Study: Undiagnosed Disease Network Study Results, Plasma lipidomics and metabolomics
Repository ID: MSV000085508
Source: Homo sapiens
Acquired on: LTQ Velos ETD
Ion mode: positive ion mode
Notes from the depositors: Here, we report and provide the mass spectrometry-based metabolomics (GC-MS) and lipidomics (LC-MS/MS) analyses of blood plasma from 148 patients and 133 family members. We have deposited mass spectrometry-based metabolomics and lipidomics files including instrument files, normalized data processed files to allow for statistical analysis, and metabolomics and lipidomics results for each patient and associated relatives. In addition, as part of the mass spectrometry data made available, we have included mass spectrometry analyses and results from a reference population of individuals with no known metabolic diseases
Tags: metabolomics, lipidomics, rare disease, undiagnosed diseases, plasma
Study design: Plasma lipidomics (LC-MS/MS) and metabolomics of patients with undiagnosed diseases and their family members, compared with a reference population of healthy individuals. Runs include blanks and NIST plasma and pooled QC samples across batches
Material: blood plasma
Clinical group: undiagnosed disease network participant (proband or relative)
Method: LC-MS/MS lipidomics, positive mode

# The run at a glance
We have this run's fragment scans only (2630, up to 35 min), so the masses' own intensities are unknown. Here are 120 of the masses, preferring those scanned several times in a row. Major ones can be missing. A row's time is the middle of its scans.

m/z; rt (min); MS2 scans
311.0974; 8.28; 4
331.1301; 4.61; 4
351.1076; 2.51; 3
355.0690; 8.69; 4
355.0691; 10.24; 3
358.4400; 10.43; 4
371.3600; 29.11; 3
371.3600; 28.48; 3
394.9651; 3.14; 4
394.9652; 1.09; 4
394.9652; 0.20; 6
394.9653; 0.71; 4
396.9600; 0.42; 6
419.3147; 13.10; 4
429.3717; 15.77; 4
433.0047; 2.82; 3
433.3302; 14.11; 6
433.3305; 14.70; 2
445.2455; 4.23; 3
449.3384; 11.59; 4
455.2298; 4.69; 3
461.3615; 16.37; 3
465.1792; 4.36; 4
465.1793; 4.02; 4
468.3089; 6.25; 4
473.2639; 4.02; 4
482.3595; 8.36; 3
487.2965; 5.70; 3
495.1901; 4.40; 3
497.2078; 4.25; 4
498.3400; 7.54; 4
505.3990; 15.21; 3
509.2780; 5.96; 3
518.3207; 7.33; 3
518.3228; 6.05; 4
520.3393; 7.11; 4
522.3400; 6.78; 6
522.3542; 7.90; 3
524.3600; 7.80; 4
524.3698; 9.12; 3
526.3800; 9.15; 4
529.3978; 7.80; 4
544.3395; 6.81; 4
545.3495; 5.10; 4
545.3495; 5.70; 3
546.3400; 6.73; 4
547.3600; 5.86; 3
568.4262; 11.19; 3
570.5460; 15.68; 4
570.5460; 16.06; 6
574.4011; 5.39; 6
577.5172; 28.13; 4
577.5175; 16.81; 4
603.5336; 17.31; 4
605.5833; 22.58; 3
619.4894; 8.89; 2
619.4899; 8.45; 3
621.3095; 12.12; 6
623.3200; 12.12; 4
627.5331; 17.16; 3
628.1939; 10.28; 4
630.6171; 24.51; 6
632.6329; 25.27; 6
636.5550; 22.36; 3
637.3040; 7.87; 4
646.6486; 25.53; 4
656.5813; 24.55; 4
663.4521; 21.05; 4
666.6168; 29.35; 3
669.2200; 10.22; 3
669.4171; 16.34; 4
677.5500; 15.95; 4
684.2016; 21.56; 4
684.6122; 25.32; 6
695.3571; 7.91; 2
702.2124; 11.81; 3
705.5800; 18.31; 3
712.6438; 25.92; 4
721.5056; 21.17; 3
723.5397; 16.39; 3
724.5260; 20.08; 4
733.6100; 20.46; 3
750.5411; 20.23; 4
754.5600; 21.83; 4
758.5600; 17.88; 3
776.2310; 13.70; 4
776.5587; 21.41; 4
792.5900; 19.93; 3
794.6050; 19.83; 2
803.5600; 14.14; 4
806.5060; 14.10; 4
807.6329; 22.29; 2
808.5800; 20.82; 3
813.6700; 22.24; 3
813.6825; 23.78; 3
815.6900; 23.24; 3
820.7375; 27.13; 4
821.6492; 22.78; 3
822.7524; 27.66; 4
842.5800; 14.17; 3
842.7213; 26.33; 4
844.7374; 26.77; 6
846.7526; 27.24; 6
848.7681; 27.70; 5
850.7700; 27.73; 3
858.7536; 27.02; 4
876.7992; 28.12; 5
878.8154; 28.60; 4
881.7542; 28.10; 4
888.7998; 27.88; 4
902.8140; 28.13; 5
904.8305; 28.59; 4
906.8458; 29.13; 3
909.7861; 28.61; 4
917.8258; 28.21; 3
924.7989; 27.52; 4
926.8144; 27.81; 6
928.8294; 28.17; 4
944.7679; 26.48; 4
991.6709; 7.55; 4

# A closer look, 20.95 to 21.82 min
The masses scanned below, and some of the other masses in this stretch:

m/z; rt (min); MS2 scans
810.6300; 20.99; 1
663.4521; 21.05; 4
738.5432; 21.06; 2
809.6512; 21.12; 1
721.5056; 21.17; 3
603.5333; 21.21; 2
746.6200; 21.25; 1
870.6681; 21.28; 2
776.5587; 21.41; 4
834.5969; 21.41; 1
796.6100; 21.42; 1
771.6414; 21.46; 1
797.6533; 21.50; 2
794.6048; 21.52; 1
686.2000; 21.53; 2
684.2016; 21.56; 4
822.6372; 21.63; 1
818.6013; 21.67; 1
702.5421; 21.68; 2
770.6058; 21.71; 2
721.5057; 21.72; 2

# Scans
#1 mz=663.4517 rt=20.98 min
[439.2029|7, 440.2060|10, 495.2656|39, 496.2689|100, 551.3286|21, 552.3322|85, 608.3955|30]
Likely Tris(2,4-di-tert-butylphenyl)phosphate, CC(C)(C)c1ccc(OP(=O)(Oc2ccc(C(C)(C)C)cc2C(C)(C)C)Oc2ccc(C(C)(C)C)cc2C(C)(C)C)c(C(C)(C)C)c1 (C42H63O4P, [M+H]+).

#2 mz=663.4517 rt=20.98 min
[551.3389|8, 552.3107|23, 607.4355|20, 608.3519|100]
The ion is C42H64O4P+. This scan alone may not settle the call. Much of the strong signal is not assigned to this ion.

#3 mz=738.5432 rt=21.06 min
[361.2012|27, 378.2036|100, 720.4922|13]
The ion is C42H77NO7P+. Class: Glycerophospholipids. This scan alone may not settle the call.
Annotated peaks: 378.2036 C17H33NO6P+

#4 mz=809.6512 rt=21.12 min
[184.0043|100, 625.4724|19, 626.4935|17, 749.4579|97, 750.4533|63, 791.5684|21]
Ion formula probably C47H90N2O6P+. This scan alone may not settle the call. Much of the strong signal is not assigned to this ion.

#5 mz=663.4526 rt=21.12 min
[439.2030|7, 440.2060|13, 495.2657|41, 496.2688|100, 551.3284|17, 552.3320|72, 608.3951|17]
Likely Tris(2,4-di-tert-butylphenyl)phosphate, CC(C)(C)c1ccc(OP(=O)(Oc2ccc(C(C)(C)C)cc2C(C)(C)C)Oc2ccc(C(C)(C)C)cc2C(C)(C)C)c(C(C)(C)C)c1 (C42H63O4P, [M+H]+).

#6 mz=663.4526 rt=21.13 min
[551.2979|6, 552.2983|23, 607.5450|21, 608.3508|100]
The ion is C42H64O4P+. This scan alone may not settle the call. Much of the strong signal is not assigned to this ion.

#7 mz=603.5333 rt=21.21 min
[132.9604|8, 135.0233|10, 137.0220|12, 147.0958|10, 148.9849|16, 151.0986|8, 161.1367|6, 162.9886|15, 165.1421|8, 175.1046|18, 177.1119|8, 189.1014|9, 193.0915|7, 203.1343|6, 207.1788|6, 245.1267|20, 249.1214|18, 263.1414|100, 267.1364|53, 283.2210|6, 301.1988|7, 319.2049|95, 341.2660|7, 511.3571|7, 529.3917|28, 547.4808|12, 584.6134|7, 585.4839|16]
Ion formula probably C39H71O4+.

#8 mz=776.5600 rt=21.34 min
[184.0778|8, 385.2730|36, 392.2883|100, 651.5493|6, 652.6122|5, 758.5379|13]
Ion formula probably C45H79NO7P+. This scan alone may not settle the call.

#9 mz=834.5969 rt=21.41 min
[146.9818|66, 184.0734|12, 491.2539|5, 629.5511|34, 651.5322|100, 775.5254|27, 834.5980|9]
Ion formula probably C46H86NNaO8P+. Class: Glycerophospholipids.
Annotated peaks: 146.9818 C2H5NaO4P+ | 491.2539 C25H41NaO6P+ | 629.5511 C41H73O4+ | 775.5254 C43H77NaO8P+ (loss of C3H9N) | 834.5980 C46H86NNaO8P+ (precursor)

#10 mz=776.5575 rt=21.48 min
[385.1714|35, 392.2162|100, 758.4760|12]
The ion is C45H79NO7P+. This scan alone may not settle the call.

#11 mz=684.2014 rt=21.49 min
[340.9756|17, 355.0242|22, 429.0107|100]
Reads as siloxane background ion. This scan alone may not settle the call.

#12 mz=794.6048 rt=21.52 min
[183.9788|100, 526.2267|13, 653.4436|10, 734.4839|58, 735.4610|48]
C46H85NO7P+; most likely C46H86NO8P as [M+H-H2O]+. No structure assigned. Much of the strong signal is not assigned to this ion.

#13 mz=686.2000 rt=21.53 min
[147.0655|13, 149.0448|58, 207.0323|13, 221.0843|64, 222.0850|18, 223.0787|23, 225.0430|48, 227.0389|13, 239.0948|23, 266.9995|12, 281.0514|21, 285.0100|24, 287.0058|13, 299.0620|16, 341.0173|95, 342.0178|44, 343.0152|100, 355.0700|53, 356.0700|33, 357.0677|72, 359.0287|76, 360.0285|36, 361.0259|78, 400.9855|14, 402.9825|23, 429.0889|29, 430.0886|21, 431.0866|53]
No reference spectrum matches. No formula scored well. Low-mass fragments fit 149.0448 C5H9O5+, 147.0655 C6H11O4+.

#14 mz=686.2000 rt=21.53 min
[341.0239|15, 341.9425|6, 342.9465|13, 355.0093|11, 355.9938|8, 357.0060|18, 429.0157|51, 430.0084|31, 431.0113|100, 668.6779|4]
Reads as siloxane background ion. This scan alone may not settle the call.

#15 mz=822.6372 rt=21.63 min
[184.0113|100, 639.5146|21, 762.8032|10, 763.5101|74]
Ion formula probably C48H89NO7P+. This scan alone may not settle the call.

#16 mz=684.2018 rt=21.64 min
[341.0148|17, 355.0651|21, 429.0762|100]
Reads as siloxane background ion. This scan alone may not settle the call.

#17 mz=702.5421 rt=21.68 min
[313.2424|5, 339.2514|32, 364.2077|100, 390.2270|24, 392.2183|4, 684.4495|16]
The ion is C39H77NO7P+. This scan alone may not settle the call.

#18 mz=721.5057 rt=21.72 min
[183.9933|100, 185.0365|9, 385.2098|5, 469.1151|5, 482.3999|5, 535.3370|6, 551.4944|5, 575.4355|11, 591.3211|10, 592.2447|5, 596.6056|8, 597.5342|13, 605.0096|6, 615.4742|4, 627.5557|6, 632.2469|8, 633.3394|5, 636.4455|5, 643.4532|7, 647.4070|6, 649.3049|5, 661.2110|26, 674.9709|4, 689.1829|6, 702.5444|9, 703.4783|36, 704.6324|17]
Ion formula probably C38H73O12+. This scan alone may not settle the call. Much of the strong signal is not assigned to this ion.

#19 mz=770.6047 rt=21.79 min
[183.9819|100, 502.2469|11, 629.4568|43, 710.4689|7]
Ion formula probably C44H85NO7P+. This scan alone may not settle the call. Much of the strong signal is not assigned to this ion.

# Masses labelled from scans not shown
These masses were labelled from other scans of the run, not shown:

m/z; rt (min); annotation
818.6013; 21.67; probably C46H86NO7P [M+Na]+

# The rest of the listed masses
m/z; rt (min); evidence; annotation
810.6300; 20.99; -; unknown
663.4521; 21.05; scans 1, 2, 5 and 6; likely Tris(2,4-di-tert-butylphenyl)phosphate, C42H63O4P [M+H]+, usually a lab contaminant
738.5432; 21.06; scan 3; probably C42H77NO7P+
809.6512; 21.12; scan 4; tentatively C47H90N2O6P+ (the spectrum may be mixed)
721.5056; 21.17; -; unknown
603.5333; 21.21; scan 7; tentatively C39H71O4+
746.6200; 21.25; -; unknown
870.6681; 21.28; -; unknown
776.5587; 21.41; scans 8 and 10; tentatively C45H79NO7P+
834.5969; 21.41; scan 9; tentatively C46H86NNaO8P+
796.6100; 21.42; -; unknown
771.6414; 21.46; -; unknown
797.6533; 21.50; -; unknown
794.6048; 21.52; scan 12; probably C46H86NO8P [M+H-H2O]+ (the spectrum may be mixed)
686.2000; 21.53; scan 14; probably a siloxane background ion
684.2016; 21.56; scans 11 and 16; probably a siloxane background ion
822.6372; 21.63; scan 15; tentatively C48H89NO7P+
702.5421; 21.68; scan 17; probably C39H77NO7P+
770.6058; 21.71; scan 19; tentatively C44H85NO7P+ (the spectrum may be mixed)
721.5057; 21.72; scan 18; tentatively C38H73O12+ (the spectrum may be mixed)